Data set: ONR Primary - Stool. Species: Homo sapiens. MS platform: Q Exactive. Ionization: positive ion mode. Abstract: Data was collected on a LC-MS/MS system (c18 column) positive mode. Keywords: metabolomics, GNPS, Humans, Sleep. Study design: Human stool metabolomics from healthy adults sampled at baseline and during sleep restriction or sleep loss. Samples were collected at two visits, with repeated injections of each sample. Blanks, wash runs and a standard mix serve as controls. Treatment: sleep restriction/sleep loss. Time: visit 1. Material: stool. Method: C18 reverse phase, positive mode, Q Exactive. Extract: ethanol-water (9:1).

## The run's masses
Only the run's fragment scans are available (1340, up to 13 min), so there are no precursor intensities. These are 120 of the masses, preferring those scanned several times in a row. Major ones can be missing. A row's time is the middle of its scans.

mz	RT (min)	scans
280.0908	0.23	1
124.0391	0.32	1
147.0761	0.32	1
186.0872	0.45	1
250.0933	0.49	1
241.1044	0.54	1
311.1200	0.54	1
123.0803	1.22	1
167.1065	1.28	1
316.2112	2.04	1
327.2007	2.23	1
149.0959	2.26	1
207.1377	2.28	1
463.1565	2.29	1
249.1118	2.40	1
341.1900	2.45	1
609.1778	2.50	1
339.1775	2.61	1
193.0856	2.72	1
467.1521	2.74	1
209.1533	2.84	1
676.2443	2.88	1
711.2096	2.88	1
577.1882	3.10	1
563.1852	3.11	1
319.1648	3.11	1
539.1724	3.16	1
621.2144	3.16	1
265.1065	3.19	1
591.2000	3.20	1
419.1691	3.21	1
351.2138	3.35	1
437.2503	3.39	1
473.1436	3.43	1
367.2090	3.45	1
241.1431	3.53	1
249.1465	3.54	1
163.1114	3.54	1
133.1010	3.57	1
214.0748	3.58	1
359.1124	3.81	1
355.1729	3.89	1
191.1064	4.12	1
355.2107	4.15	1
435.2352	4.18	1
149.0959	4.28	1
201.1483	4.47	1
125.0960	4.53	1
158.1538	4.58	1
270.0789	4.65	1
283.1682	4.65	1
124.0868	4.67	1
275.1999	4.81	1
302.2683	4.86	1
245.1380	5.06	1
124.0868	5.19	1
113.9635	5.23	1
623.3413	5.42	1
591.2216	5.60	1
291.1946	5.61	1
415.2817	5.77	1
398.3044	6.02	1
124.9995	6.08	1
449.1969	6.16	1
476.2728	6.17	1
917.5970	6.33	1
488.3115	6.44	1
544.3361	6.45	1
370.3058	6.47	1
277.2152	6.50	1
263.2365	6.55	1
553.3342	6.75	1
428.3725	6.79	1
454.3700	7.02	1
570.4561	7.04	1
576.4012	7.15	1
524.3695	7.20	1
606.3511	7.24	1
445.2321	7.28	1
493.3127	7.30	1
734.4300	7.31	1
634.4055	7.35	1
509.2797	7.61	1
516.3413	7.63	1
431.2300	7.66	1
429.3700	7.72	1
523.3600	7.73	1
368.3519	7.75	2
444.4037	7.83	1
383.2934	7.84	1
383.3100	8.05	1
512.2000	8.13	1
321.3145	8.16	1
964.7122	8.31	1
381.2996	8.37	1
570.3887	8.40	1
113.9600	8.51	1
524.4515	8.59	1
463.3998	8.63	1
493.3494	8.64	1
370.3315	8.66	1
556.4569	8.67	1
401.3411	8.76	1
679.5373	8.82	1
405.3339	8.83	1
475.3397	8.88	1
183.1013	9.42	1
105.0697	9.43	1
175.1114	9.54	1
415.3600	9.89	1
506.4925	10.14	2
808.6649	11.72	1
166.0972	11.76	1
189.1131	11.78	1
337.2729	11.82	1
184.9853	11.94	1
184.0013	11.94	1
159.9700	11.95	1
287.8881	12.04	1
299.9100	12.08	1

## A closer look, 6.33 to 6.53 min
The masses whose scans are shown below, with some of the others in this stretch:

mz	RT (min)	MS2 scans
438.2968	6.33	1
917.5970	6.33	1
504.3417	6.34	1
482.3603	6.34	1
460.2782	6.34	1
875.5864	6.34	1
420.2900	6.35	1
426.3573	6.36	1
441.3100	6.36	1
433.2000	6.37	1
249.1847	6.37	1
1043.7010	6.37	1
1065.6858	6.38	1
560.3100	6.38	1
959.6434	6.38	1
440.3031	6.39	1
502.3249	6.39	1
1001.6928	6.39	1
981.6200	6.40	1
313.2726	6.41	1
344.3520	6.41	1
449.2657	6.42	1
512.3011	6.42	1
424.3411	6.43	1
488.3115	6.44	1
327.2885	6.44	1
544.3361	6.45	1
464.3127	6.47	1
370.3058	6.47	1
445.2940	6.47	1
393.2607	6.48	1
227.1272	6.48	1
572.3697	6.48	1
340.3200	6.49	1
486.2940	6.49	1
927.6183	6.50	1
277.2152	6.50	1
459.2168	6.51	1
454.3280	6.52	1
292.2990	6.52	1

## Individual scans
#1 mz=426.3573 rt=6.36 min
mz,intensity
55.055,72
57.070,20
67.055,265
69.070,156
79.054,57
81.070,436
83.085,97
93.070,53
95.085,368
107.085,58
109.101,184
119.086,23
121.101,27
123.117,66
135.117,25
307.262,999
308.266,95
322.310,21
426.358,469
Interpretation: Best ion formula, uncertain: C25H48NO4+. Confidence 0.77.
Peak formulas, by exact mass: 55.055 = C4H7+; 67.055 = C5H7+; 69.070 = C5H9+; 79.054 = C6H7+; 81.070 = C6H9+; 83.085 = C6H11+; 93.070 = C7H9+; 95.085 = C7H11+; 107.085 = C8H11+; 109.101 = C8H13+; 123.117 = C9H15+; 307.262 = C20H35O2+; 426.358 = C25H48NO4+ precursor

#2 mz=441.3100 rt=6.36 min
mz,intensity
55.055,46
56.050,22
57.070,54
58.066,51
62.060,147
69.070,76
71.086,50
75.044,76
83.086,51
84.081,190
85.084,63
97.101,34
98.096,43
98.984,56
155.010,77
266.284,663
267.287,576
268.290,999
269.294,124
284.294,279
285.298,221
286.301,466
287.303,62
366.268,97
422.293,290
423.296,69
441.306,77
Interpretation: Low-mass fragments fit 84.081 C5H10N+, 83.086 C6H11+, 75.044 C3H7O2+, 71.086 C5H11+, 69.070 C5H9+, 62.060 C2H8NO+, 58.066 C3H8N+, 57.070 C4H9+. Often a marker: 84.081 (lysine or pipecolate immonium); isomers are possible.

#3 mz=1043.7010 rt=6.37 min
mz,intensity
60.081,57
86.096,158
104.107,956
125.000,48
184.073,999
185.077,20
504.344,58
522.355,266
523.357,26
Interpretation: Ion formula C52H105N2O14P2+; adduct and structure open. Confidence 0.99. Likely class: Glycerophospholipids.
Peak formulas, by exact mass: 60.081 = C3H10N+; 86.096 = C5H12N+; 104.107 = C5H14NO+; 125.000 = C2H6O4P+; 184.073 = C5H15NO4P+; 504.344 = C26H51NO6P+

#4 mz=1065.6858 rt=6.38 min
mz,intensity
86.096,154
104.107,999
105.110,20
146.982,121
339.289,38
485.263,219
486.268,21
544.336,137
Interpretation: Ion formula C52H104N2NaO14P2+; adduct and structure open. Confidence 0.99. Likely class: Glycerophospholipids.
Peak formulas, by exact mass: 86.096 = C5H12N+; 104.107 = C5H14NO+; 146.982 = C2H5NaO4P+

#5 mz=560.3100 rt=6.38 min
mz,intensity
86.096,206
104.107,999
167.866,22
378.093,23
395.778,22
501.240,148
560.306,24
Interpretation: Likely the lipid LPC 18:1 (C26H52NO7P, [M+K]+). Confidence 0.89.
Peak formulas, by exact mass: 86.096 = C5H12N+; 104.107 = C5H14NO+; 501.240 = C23H43KO7P+ (loss of C3H9N); 560.306 = C26H52KNO7P+ precursor

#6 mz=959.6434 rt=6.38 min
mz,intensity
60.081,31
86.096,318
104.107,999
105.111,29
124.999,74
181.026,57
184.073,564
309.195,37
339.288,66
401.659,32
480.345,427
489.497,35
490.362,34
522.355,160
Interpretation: Low-mass fragments fit 104.107 C5H14NO+, 86.096 C5H12N+. Often a marker: 104.107 (choline); isomers are possible.

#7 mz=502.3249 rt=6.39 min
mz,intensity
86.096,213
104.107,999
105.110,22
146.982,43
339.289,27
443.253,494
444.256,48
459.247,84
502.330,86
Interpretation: Likely formula C24H50NO6P ([M+Na]+, ion C24H50NNaO6P+). Confidence 1.00. Likely class: Glycerophospholipids.
Peak formulas, by exact mass: 86.096 = C5H12N+; 104.107 = C5H14NO+; 146.982 = C2H5NaO4P+; 443.253 = C21H41NaO6P+ (loss of C3H9N); 502.330 = C24H50NNaO6P+ precursor

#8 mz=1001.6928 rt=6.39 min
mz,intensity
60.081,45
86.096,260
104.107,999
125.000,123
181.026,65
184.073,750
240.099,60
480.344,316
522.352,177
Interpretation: Low-mass fragments fit 104.107 C5H14NO+, 86.096 C5H12N+. Often a marker: 104.107 (choline); isomers are possible.

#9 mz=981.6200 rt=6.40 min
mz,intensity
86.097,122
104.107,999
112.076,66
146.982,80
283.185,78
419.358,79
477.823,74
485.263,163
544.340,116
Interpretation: Low-mass fragments fit 112.076 C6H10NO+, 104.107 C5H14NO+, 86.097 C5H12N+. Often a marker: 104.107 (choline); isomers are possible.

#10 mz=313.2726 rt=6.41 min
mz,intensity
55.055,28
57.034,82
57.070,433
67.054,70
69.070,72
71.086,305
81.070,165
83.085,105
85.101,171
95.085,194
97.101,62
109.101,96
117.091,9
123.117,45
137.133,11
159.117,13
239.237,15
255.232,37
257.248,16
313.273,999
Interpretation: Ion formula C19H37O3+; adduct and structure open. Confidence 1.00. Likely class: Glycerolipids.
Peak formulas, by exact mass: 55.055 = C4H7+; 57.034 = C3H5O+; 57.070 = C4H9+; 67.054 = C5H7+; 69.070 = C5H9+; 71.086 = C5H11+; 81.070 = C6H9+; 83.085 = C6H11+; 85.101 = C6H13+; 95.085 = C7H11+; 97.101 = C7H13+; 109.101 = C8H13+; 123.117 = C9H15+; 255.232 = C16H31O2+ (loss of C3H6O); 313.273 = C19H37O3+ precursor

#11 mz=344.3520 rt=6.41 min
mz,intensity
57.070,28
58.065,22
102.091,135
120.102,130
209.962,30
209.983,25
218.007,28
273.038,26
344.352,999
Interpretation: Likely formula C21H46NO2 ([M]+, ion C21H46NO2+). Confidence 0.82. Likely class: Organonitrogen compounds.
Peak formulas, by exact mass: 57.070 = C4H9+; 58.065 = C3H8N+; 102.091 = C5H12NO+; 120.102 = C5H14NO2+; 344.352 = C21H46NO2+ precursor
Structure candidates for C21H46NO2 [M]+, most likely first: hexadecyl-bis(2-hydroxyethyl)-methylazanium, CCCCCCCCCCCCCCCC[N+](C)(CCO)CCO: 0.49; 2,3-dihydroxypropyl-hexadecyl-dimethylazanium, CCCCCCCCCCCCCCCC[N+](C)(C)CC(O)CO: 0.10; not listed: 0.41

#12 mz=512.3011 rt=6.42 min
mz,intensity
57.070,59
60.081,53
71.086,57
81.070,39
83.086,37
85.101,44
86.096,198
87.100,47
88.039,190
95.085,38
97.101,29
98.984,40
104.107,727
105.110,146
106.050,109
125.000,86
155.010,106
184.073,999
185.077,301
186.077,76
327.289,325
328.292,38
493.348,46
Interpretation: Low-mass fragments fit 106.050 C3H8NO3+, 104.107 C5H14NO+, 88.039 C3H6NO2+, 86.096 C5H12N+, 71.086 C5H11+, 60.081 C3H10N+, 57.070 C4H9+. Often a marker: 104.107 (choline); isomers are possible.

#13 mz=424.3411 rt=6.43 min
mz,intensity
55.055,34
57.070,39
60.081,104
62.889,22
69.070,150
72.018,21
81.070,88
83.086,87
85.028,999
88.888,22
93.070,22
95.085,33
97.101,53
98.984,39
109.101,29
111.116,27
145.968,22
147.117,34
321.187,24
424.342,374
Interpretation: Ion formula C25H46NO4+; adduct and structure open. Confidence 1.00. Likely class: Fatty Acyls.
Peak formulas, by exact mass: 60.081 = C3H10N+; 69.070 = C5H9+; 81.070 = C6H9+; 83.086 = C6H11+; 85.028 = C4H5O2+; 97.101 = C7H13+; 424.342 = C25H46NO4+ precursor

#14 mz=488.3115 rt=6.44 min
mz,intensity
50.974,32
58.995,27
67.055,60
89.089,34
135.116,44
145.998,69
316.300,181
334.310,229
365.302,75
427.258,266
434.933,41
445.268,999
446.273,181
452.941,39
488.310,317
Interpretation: Likely formula C23H48NO6P ([M+Na]+, ion C23H48NNaO6P+). Confidence 0.85. Likely class: Glycerophospholipids.
Peak formulas, by exact mass: 67.055 = C5H7+; 135.116 = C10H15+; 145.998 = C2H6NNaO3P+; 316.300 = C22H38N+; 334.310 = C22H40NO+; 365.302 = C21H42NaO3+; 427.258 = C21H41NaO5P+ (loss of C2H7NO); 445.268 = C21H43NaO6P+ (loss of C2H5N); 488.310 = C23H48NNaO6P+ precursor

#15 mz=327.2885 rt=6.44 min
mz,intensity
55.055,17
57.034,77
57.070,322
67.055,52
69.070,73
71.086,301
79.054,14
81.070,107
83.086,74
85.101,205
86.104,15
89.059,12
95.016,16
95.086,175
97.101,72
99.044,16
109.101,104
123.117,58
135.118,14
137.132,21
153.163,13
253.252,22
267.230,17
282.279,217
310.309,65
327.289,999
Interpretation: Ion formula C20H39O3+; adduct and structure open. Confidence 1.00. Likely class: Glycerolipids.
Peak formulas, by exact mass: 55.055 = C4H7+; 57.034 = C3H5O+; 57.070 = C4H9+; 67.055 = C5H7+; 69.070 = C5H9+; 71.086 = C5H11+; 79.054 = C6H7+; 81.070 = C6H9+; 83.086 = C6H11+; 85.101 = C6H13+; 95.086 = C7H11+; 97.101 = C7H13+; 99.044 = C5H7O2+; 109.101 = C8H13+; 123.117 = C9H15+; 135.118 = C10H15+; 137.132 = C10H17+; 253.252 = C17H33O+ (loss of C3H6O2); 327.289 = C20H39O3+ precursor

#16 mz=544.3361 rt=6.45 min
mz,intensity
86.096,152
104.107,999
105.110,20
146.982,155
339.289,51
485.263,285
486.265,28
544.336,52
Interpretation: Comes out with scan 5, and the two masses fit one molecule, C26H52NO7P, as [M+K]+ there and [M+Na]+ here. [M+Na]+ of LPC 18:1, C26H52NO7P; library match, given at the level the spectrum supports. Class: lysophosphatidylcholine.
Peak formulas, by exact mass: 86.096 = C5H12N+; 104.107 = C5H14NO+; 146.982 = C2H5NaO4P+; 339.289 = C21H39O3+; 485.263 = C23H43NaO7P+ (loss of C3H9N); 544.336 = C26H52NNaO7P+ precursor

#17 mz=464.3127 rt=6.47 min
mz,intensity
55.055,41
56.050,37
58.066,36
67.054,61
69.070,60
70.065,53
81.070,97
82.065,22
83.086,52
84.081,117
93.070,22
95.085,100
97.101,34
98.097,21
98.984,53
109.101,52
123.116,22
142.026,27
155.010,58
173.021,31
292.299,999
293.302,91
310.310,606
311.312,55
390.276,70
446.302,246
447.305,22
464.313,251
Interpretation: Ion formula C23H47NO6P+; adduct and structure open. Confidence 1.00. Likely class: Glycerophospholipids.
Peak formulas, by exact mass: 55.055 = C4H7+; 67.054 = C5H7+; 69.070 = C5H9+; 70.065 = C4H8N+; 81.070 = C6H9+; 83.086 = C6H11+; 84.081 = C5H10N+; 95.085 = C7H11+; 98.984 = H4O4P+; 109.101 = C8H13+; 155.010 = C3H8O5P+; 292.299 = C20H38N+; 310.310 = C20H40NO+; 390.276 = C20H41NO4P+ (loss of C3H6O2); 446.302 = C23H45NO5P+ (loss of H2O); 464.313 = C23H47NO6P+ precursor

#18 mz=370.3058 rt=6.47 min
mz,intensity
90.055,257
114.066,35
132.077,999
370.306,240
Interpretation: Likely formula C20H39N3O3 ([M+H]+, ion C20H40N3O3+). Confidence 0.98. Likely class: Carboxylic acids and derivatives.
Peak formulas, by exact mass: 90.055 = C3H8NO2+; 132.077 = C4H10N3O2+; 370.306 = C20H40N3O3+ precursor

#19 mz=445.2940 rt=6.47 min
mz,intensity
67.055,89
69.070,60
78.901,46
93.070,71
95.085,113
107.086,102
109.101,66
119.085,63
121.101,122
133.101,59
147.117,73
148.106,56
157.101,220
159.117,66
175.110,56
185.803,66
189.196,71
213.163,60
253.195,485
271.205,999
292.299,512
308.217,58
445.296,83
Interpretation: Likely formula C27H40O5 ([M+H]+, ion C27H41O5+). Confidence 0.92. Likely class: Steroids and steroid derivatives.
Peak formulas, by exact mass: 67.055 = C5H7+; 69.070 = C5H9+; 93.070 = C7H9+; 95.085 = C7H11+; 107.086 = C8H11+; 109.101 = C8H13+; 119.085 = C9H11+; 121.101 = C9H13+; 133.101 = C10H13+; 147.117 = C11H15+; 157.101 = C12H13+; 159.117 = C12H15+; 213.163 = C16H21+; 253.195 = C19H25+; 271.205 = C19H27O+; 445.296 = C27H41O5+ precursor

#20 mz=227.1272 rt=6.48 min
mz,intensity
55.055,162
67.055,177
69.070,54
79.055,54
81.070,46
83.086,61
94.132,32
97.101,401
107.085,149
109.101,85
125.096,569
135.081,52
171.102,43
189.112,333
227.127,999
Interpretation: Ion formula C12H19O4+; adduct and structure open. Confidence 0.99.
Peak formulas, by exact mass: 55.055 = C4H7+; 67.055 = C5H7+; 69.070 = C5H9+; 79.055 = C6H7+; 81.070 = C6H9+; 83.086 = C6H11+; 97.101 = C7H13+; 107.085 = C8H11+; 109.101 = C8H13+; 125.096 = C8H13O+; 135.081 = C9H11O+ (loss of C3H8O3); 171.102 = C9H15O3+ (loss of C3H4O); 189.112 = C9H17O4+ (loss of C3H2); 227.127 = C12H19O4+ precursor

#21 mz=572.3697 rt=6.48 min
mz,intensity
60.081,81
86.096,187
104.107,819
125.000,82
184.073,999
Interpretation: Lipid: LPC 22:4 (C30H54NO7P, [M+H]+). Double-bond position and branching are not determined.
Peak formulas, by exact mass: 60.081 = C3H10N+; 86.096 = C5H12N+; 104.107 = C5H14NO+; 125.000 = C2H6O4P+; 184.073 = C5H15NO4P+

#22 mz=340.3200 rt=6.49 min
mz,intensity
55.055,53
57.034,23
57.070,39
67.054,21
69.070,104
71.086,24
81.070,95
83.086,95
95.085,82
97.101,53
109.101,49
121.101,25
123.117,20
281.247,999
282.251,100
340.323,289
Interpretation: Likely the lipid FA 16:1 ester of choline (C21H42NO2, [M]+). Confidence 0.77.
Peak formulas, by exact mass: 55.055 = C4H7+; 69.070 = C5H9+; 81.070 = C6H9+; 83.086 = C6H11+; 95.085 = C7H11+; 97.101 = C7H13+; 109.101 = C8H13+; 281.247 = C18H33O2+ (loss of C3H9N); 340.323 = C21H42NO2+ precursor

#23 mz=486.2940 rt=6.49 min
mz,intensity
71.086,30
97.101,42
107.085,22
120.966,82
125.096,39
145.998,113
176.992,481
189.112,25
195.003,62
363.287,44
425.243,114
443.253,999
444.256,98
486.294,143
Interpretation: [M+Na]+ of LPE O-18:2, C23H46NO6P. Confidence 0.90.
Peak formulas, by exact mass: 97.101 = C7H13+; 145.998 = C2H6NNaO3P+; 176.992 = C3H7NaO5P+; 195.003 = C3H9NaO6P+; 363.287 = C21H40NaO3+; 425.243 = C21H39NaO5P+ (loss of C2H7NO); 443.253 = C21H41NaO6P+ (loss of C2H5N); 486.294 = C23H46NNaO6P+ precursor

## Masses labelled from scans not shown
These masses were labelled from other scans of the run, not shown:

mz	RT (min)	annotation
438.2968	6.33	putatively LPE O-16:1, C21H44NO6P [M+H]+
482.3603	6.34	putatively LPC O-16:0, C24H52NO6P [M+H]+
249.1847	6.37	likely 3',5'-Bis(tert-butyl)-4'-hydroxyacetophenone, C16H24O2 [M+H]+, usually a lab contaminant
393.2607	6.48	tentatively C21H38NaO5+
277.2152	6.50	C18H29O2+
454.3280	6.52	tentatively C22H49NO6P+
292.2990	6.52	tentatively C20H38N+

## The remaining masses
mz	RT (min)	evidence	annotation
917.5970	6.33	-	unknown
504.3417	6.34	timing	probably [M+Na]+ of the molecule that gives 482.3603 (putatively LPC O-16:0)
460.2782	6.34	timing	probably [M+Na]+ of the molecule that gives 438.2968 (putatively LPE O-16:1)
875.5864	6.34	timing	probably [2M+H]+ of the molecule that gives 438.2968 (putatively LPE O-16:1)
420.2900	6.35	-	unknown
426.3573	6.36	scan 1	tentatively C25H48NO4+
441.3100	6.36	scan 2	unknown
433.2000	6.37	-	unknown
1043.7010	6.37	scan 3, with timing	probably [2M+H]+ of the molecule that gives 544.3361 (putatively LPC 18:1)
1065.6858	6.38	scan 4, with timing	probably [2M+Na]+ of the molecule that gives 544.3361 (putatively LPC 18:1)
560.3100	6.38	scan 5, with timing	probably [M+K]+ of the molecule that gives 544.3361 (putatively LPC 18:1)
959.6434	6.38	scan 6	unknown
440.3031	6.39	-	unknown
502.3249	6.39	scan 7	probably C24H50NO6P [M+Na]+
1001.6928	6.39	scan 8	unknown
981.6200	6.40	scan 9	unknown
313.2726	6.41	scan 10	C19H37O3+
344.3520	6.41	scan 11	probably C21H46NO2 [M]+
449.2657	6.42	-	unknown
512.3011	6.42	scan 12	unknown
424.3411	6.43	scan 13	C25H46NO4+
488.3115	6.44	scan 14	probably C23H48NO6P [M+Na]+
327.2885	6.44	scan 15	C20H39O3+
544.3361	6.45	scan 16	putatively LPC 18:1, C26H52NO7P [M+Na]+
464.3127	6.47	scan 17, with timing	probably [M+H]+ of the molecule that gives 486.2940 (LPE O-18:2)
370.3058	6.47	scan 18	probably C20H39N3O3 [M+H]+
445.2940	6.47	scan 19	probably C27H40O5 [M+H]+
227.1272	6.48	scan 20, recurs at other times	C12H19O4+ (perhaps background, or a peak's tail)
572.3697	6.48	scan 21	LPC 22:4, C30H54NO7P [M+H]+
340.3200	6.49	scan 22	likely FA 16:1 ester of choline, C21H42NO2 [M]+
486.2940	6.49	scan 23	LPE O-18:2, C23H46NO6P [M+Na]+
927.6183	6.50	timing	probably [2M+H]+ of the molecule that gives 486.2940 (LPE O-18:2)
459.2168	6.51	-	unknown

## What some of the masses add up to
- At 6.33 min, 3 masses probably come from one molecule, putatively LPE O-16:1 (C21H44NO6P): 438.2968 [M+H]+, 460.2782 [M+Na]+ and 875.5864 [2M+H]+.
- At 6.34 min, 2 masses probably come from one molecule, putatively LPC O-16:0 (C24H52NO6P): 482.3603 [M+H]+ and 504.3417 [M+Na]+.
- At 6.45 min, 4 masses probably come from one molecule, putatively LPC 18:1 (C26H52NO7P): 544.3361 [M+Na]+, 560.3100 [M+K]+, 1043.7010 [2M+H]+ and 1065.6858 [2M+Na]+.
- At 6.49 min, 3 masses probably come from one molecule, LPE O-18:2 (C23H46NO6P): 486.2940 [M+Na]+, 464.3127 [M+H]+ and 927.6183 [2M+H]+.